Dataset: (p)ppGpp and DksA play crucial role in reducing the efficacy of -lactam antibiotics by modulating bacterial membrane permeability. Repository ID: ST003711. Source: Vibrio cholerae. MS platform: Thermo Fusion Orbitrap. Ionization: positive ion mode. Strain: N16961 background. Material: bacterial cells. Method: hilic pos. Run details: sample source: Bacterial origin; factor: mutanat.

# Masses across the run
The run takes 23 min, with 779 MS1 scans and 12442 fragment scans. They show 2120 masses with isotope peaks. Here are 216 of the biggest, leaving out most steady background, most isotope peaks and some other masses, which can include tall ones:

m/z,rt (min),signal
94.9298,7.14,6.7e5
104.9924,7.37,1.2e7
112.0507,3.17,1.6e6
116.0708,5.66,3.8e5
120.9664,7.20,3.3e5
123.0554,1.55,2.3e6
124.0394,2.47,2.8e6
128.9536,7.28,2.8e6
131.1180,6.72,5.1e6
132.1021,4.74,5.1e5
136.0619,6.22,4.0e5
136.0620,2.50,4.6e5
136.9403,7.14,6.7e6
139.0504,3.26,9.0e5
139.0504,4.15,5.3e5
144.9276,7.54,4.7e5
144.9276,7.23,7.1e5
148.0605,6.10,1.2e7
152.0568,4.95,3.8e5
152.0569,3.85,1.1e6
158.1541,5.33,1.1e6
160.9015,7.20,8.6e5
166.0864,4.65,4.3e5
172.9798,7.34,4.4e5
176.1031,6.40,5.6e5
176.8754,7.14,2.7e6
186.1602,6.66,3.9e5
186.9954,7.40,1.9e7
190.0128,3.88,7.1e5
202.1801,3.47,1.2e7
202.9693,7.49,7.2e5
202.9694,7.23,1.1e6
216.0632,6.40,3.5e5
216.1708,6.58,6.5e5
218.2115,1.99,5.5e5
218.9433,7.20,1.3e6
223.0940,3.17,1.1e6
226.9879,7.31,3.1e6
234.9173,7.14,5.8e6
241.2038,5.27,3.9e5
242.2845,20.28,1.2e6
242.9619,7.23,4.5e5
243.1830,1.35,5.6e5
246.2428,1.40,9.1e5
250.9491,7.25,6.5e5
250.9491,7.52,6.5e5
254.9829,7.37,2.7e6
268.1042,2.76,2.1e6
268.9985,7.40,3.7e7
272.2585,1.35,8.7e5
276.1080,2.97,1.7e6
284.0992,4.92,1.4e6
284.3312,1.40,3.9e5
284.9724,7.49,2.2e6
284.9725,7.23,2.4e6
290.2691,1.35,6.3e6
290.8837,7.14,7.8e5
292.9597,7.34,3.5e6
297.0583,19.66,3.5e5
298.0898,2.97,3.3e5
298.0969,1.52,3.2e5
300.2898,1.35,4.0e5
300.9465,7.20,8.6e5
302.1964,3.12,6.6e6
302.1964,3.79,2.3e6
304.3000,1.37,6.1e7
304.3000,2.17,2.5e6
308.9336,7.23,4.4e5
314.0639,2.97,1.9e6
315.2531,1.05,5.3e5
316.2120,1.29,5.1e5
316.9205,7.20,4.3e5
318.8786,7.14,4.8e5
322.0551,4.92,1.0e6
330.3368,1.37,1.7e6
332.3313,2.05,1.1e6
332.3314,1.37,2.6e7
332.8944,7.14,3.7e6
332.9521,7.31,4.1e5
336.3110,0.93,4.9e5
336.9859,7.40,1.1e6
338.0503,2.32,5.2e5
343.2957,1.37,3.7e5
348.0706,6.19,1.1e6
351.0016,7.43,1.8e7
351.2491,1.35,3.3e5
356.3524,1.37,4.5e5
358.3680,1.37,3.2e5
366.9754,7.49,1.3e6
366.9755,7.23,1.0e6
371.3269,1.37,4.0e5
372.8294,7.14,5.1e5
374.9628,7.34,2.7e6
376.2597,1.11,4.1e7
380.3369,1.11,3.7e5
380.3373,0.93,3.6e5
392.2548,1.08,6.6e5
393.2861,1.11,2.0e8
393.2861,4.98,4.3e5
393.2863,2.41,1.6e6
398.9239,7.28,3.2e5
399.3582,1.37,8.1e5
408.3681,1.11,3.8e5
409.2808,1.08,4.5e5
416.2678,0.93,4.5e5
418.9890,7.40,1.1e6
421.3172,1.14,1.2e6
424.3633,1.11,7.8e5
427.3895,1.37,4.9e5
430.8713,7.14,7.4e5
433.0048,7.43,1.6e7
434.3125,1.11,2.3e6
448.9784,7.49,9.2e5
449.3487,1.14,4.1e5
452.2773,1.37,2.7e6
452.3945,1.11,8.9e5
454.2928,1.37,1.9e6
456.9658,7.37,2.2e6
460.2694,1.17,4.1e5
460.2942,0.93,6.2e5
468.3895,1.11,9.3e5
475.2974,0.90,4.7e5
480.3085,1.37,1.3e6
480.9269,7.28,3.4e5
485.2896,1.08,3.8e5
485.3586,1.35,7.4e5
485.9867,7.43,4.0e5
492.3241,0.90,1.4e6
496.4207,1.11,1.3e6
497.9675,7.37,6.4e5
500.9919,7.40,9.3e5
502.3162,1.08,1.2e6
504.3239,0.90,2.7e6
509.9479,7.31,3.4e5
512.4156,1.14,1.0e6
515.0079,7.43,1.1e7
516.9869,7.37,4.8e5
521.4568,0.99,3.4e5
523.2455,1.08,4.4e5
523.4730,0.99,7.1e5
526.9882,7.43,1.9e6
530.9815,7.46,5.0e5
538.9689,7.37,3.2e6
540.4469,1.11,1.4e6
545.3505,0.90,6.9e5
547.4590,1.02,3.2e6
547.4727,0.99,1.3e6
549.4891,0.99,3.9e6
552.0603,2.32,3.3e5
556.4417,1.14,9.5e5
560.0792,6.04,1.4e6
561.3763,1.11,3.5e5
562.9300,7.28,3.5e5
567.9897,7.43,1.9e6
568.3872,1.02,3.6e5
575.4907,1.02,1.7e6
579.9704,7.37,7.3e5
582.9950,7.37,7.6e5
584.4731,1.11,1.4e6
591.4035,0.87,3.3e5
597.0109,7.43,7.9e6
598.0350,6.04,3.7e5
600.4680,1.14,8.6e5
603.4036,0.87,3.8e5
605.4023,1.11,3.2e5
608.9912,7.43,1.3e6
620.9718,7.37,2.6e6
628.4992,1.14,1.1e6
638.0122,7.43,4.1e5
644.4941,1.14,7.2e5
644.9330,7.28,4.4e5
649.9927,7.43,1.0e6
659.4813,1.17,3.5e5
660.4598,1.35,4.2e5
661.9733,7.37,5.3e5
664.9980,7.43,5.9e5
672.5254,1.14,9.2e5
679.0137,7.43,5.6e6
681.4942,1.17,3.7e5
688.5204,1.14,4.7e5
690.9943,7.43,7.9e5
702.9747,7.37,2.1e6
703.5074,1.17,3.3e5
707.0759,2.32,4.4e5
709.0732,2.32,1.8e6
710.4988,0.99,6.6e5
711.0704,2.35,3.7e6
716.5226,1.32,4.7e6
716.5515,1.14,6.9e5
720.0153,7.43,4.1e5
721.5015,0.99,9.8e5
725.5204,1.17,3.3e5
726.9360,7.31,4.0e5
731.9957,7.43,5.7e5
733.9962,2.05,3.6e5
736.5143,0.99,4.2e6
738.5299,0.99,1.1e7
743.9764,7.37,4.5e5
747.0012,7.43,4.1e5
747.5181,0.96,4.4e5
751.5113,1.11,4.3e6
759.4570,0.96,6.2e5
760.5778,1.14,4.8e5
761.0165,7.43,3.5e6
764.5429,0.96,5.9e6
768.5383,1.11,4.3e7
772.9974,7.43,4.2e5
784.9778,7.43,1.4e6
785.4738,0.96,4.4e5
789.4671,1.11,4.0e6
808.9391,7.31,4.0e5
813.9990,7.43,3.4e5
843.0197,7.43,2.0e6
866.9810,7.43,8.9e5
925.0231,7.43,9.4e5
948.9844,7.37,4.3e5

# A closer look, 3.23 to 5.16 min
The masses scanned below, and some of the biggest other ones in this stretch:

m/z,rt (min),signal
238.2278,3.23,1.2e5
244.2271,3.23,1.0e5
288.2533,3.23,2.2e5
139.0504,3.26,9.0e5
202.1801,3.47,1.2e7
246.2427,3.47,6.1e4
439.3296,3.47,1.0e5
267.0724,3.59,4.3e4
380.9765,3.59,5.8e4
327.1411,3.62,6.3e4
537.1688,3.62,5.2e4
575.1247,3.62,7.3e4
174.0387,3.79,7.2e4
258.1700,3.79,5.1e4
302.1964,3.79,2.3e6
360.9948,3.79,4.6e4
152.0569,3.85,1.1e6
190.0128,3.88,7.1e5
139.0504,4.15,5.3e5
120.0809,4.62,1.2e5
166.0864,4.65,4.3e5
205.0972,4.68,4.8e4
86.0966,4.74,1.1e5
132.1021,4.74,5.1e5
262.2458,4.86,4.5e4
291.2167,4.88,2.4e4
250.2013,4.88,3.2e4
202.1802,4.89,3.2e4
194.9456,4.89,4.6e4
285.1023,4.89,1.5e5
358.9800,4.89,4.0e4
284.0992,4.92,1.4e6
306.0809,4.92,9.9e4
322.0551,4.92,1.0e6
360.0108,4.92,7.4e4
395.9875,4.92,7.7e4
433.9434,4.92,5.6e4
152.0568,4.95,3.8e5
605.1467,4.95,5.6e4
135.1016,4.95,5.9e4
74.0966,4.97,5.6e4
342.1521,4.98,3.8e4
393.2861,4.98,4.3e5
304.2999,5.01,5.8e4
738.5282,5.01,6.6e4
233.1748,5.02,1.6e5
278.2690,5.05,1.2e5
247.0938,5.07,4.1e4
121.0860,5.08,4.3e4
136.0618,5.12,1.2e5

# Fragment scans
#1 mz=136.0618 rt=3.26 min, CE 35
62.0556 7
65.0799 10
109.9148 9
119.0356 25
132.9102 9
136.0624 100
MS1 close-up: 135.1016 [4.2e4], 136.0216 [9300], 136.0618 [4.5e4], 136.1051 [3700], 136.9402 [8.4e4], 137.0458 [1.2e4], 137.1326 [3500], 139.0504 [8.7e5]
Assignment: Ion formula C5H6N5+; adduct and structure open.

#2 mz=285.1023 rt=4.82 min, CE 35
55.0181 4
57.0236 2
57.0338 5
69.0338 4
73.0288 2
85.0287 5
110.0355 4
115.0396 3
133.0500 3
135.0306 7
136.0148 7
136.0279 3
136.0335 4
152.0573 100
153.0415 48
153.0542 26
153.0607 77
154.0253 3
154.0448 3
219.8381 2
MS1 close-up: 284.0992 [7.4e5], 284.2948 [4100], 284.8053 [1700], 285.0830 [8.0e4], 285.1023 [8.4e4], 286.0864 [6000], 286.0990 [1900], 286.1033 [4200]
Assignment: Likely formula C10H13N5O5 ([M+H]+, ion C10H14N5O5+). What was isolated is the M+1 isotope of that ion. The spectrum may be mixed.

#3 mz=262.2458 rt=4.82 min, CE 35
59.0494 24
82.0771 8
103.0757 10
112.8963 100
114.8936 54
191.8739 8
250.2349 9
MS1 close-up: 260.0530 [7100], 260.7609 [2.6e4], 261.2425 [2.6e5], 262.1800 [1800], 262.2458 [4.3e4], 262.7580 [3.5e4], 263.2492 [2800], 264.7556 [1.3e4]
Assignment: Ion formula C15H33O3+; adduct and structure open. What was isolated is the M+1 isotope of that ion.

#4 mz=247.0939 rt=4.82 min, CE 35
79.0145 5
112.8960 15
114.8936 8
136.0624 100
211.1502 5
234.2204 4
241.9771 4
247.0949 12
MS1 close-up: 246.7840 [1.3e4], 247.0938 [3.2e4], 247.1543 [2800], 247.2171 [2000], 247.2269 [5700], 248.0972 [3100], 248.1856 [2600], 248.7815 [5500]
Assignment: No annotation.

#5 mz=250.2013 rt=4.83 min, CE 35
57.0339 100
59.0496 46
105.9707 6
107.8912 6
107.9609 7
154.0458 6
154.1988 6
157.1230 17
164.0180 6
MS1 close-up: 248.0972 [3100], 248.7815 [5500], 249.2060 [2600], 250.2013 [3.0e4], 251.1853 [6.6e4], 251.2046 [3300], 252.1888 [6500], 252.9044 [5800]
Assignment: Best ion formula, uncertain: C12H28NO4+.
Candidates for C12H24O4 [M+NH4]+, with the chance of each: 31% C=CCOCC(C)OCC(C)OCC(C)O | 5% 2-[2-(2-prop-2-enoxypropoxy)propoxy]propan-1-ol, C=CCOC(C)COC(C)COC(C)CO | 64% not listed
Peak assignments: 157.1230: C9H17O2+ | 59.0496: C3H7O+ | 57.0339: C3H5O+

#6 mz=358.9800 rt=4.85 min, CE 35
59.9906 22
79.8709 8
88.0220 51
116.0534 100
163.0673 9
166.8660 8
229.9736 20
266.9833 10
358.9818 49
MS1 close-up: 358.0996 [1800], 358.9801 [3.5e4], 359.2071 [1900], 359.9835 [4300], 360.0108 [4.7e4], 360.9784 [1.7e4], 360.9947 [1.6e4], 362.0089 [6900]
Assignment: Likely aluminium adduct ion: AlC15H8O7S+.

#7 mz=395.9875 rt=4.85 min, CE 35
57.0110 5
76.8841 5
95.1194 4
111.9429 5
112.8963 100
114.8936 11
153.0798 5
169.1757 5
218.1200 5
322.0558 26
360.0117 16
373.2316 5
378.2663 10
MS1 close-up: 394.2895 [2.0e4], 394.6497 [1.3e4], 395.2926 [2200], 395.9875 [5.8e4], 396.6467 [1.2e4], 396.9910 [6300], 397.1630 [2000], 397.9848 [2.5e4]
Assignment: Reads as inorganic or metal-containing ion. This scan alone may not settle the call.

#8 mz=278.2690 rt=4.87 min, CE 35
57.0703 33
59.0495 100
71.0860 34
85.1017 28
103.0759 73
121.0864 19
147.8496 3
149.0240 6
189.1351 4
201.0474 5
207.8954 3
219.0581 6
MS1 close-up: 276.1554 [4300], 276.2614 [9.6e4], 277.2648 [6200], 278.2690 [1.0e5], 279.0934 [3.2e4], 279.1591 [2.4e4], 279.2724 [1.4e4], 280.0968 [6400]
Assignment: [M+NH4]+ of C15H32O3; a weak lead is 1-[2-(2-methoxyethoxy)ethoxy]decane, CCCCCCCCCCOCCOCCOC or something close to it.
Peak assignments: 121.0864: C5H13O3+ | 103.0759: C5H11O2+ | 85.1017: C6H13+ | 71.0860: C5H11+ | 59.0495: C3H7O+ | 57.0703: C4H9+

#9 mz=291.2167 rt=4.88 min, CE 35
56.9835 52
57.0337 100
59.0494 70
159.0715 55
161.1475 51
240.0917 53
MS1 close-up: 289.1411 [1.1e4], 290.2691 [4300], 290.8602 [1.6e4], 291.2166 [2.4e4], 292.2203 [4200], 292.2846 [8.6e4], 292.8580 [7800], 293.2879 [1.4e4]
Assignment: Best ion formula, uncertain: C15H31O5+. Some main peaks are unassigned, so the spectrum may be mixed.

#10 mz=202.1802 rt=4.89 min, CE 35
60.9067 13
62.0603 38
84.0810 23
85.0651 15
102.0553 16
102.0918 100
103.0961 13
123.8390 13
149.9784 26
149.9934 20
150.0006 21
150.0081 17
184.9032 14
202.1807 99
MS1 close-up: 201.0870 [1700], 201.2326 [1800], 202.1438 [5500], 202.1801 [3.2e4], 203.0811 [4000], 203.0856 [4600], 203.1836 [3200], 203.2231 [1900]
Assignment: [M+H]+ of C11H23NO2, probably 4-Hydroxy-1-(2-hydroxyethyl)-2,2,6,6-tetramethylpiperidine, CC1(C)CC(O)CC(C)(C)N1CCO.
Candidates for C11H23NO2 [M+H]+, with the chance of each: 81% 4-Hydroxy-1-(2-hydroxyethyl)-2,2,6,6-tetramethylpiperidine, CC1(C)CC(O)CC(C)(C)N1CCO | 19% not listed
Peak assignments: 202.1807: precursor | 102.0918: C5H12NO+ | 102.0553: C4H8NO2+ | 85.0651: C5H9O+ | 84.0810: C5H10N+ tetrahydropyridinium (piperidine type) | 62.0603: C2H8NO+

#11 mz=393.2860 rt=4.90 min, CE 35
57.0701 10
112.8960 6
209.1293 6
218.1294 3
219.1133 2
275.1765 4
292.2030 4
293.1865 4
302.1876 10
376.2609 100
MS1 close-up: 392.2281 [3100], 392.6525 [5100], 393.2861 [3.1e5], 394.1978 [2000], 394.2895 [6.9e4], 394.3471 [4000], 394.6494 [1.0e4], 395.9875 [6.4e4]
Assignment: [M+NH4]+ of C21H33N3O3; a weak lead is CC(C)(C)C(=O)Nc1cc(NC(=O)C(C)(C)C)cc(NC(=O)C(C)(C)C)c1 or something close to it.
Candidates for C21H33N3O3 [M+NH4]+, with the chance of each: 36% CC(C)(C)C(=O)Nc1cc(NC(=O)C(C)(C)C)cc(NC(=O)C(C)(C)C)c1 | 64% not listed
Peak assignments: 376.2609: C21H34N3O3+ | 209.1293: C11H17N2O2+ | 57.0701: C4H9+

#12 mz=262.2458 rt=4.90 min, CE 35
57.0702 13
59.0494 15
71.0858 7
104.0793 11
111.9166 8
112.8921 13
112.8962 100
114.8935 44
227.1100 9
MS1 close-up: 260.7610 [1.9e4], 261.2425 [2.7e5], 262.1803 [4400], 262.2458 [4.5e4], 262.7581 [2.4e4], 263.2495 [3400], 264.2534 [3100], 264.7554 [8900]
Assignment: Ion formula C15H33O3+; adduct and structure open. What was isolated is the M+1 isotope of that ion.

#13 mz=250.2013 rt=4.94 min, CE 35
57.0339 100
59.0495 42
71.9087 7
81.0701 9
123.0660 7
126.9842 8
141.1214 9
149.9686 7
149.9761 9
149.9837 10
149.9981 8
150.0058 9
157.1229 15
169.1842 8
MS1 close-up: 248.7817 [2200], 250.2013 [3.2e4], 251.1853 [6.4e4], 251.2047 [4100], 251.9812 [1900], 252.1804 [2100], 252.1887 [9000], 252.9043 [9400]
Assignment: Likely formula C12H24O4 ([M+NH4]+, ion C12H28NO4+).
Candidates for C12H24O4 [M+NH4]+, with the chance of each: 24% C=CCOCC(C)OCC(C)OCC(C)O | 10% 2-[2-(2-prop-2-enoxypropoxy)propoxy]propan-1-ol, C=CCOC(C)COC(C)COC(C)CO | 66% not listed
Peak assignments: 157.1229: C9H17O2+ | 123.0660: C4H11O4+ | 81.0701: C6H9+ | 59.0495: C3H7O+ | 57.0339: C3H5O+

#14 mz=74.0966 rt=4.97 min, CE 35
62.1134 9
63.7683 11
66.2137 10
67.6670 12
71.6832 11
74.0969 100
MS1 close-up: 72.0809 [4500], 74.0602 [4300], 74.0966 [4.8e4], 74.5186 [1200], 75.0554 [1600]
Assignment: Ion formula C4H12N+; adduct and structure open. This scan alone may not settle the call.

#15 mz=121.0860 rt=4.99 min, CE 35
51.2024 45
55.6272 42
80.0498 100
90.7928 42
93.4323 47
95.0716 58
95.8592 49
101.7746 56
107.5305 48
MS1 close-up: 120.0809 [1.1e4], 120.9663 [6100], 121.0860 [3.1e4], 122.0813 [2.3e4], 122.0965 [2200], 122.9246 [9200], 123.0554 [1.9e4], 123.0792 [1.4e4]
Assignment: Best ion formula, uncertain: C5H13O3+. Some main peaks are unassigned, so the spectrum may be mixed.

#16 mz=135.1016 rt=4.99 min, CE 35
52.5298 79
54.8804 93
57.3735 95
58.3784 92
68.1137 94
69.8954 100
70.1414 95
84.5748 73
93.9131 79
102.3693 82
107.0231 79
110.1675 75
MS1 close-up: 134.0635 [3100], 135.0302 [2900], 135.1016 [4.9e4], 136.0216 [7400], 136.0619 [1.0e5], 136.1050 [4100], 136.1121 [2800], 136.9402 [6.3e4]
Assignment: Best ion formula, uncertain: C6H15O3+. Some main peaks are unassigned, so the spectrum may be mixed.

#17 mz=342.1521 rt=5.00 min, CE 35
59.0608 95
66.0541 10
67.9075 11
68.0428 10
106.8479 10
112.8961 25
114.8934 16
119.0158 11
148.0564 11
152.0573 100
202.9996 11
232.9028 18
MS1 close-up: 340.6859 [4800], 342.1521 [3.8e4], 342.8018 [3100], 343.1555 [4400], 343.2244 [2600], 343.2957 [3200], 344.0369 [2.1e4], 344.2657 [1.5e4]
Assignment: Ranked ion formulas (unconfirmed): C12H28N3O4S2+, score 0.09.

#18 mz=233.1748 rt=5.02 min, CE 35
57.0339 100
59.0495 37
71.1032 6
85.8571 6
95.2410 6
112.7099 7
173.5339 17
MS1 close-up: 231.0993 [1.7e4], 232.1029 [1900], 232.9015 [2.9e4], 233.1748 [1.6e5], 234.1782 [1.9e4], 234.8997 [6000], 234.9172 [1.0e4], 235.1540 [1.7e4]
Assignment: Ion formula C12H25O4+; adduct and structure open.
Candidates, with the chance of each: 4% Tetrapropylene glycol, CC(O)COC(C)COC(C)COC(C)CO as [M+H-H2O]+ | 3% 3-[3-(3-prop-2-enoxypropoxy)propoxy]propan-1-ol, C=CCOCCCOCCCOCCCO as [M+H]+ | 3% CC=COC(C)COCC(C)OCC(C)O as [M+H]+ (in silico) | 90% not listed
Peak assignments: 59.0495: C3H7O+ | 57.0339: C3H5O+

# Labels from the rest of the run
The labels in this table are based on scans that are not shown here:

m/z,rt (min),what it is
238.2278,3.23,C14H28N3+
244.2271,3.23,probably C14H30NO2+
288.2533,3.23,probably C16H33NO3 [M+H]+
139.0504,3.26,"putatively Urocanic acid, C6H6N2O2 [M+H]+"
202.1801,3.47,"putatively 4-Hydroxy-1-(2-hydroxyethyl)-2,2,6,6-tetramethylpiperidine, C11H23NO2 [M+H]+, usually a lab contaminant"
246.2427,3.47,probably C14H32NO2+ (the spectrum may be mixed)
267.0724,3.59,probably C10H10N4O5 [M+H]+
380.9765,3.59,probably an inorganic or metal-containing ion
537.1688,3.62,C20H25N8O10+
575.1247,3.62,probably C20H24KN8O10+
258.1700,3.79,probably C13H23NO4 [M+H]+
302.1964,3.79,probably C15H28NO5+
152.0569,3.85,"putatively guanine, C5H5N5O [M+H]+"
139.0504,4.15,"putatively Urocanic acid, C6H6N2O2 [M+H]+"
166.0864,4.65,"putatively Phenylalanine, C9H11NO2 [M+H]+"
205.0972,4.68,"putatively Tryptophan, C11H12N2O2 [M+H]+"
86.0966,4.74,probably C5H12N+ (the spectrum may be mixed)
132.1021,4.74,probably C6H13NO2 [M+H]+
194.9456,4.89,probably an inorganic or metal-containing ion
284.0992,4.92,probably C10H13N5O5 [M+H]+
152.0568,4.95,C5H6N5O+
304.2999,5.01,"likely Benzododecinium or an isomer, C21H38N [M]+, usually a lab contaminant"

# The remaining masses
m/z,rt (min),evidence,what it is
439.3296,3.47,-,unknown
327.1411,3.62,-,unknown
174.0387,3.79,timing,probably [M+Na]+ of the molecule that gives 152.0569 (putatively guanine)
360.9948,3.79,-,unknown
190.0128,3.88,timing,probably [M+K]+ of the molecule that gives 152.0569 (putatively guanine)
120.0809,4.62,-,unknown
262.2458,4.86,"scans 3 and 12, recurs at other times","perhaps an isotope peak of C15H33O3+ (perhaps background, or a peak's tail)"
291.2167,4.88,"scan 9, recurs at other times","tentatively C15H31O5+ (the spectrum may be mixed) (perhaps background, or a peak's tail)"
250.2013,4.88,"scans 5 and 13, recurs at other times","probably C12H24O4 [M+NH4]+ (perhaps background, or a peak's tail)"
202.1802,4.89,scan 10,"likely 4-Hydroxy-1-(2-hydroxyethyl)-2,2,6,6-tetramethylpiperidine, C11H23NO2 [M+H]+, usually a lab contaminant"
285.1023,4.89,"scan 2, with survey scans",probably an isotope peak of 284.0992
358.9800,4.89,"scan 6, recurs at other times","probably an aluminium adduct ion (perhaps background, or a peak's tail)"
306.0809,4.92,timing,probably [M+Na]+ of the molecule that gives 284.0992 (C10H13N5O5)
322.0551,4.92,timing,probably [M+K]+ of the molecule that gives 284.0992 (C10H13N5O5)
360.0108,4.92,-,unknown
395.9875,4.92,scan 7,probably an inorganic or metal-containing ion
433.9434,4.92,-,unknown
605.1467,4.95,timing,probably [2M+K]+ of the molecule that gives 284.0992 (C10H13N5O5)
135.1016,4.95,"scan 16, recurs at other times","tentatively C6H15O3+ (the spectrum may be mixed) (perhaps background, or a peak's tail)"
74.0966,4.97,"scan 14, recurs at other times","probably C4H12N+ (perhaps background, or a peak's tail)"
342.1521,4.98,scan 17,unknown
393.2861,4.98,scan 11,"tentatively CC(C)(C)C(=O)Nc1cc(NC(=O)C(C)(C)C)cc(NC(=O)C(C)(C)C)c1 or an isomer, C21H33N3O3 [M+NH4]+, usually a lab contaminant"
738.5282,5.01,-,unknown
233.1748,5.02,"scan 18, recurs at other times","C12H25O4+ (perhaps background, or a peak's tail)"
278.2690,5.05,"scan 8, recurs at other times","tentatively 1-[2-(2-methoxyethoxy)ethoxy]decane or an isomer, C15H32O3 [M+NH4]+, usually a lab contaminant (perhaps background, or a peak's tail)"
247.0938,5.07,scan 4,unknown
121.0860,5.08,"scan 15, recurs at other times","tentatively C5H13O3+ (the spectrum may be mixed) (perhaps background, or a peak's tail)"
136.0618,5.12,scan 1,probably C5H6N5+

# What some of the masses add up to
- At 3.85 min, 3 masses probably come from one molecule, putatively guanine (C5H5N5O): 152.0569 [M+H]+, 174.0387 [M+Na]+ and 190.0128 [M+K]+.
- At 4.92 min, 4 masses probably come from one molecule, C10H13N5O5: 284.0992 [M+H]+, 306.0809 [M+Na]+, 322.0551 [M+K]+ and 605.1467 [2M+K]+.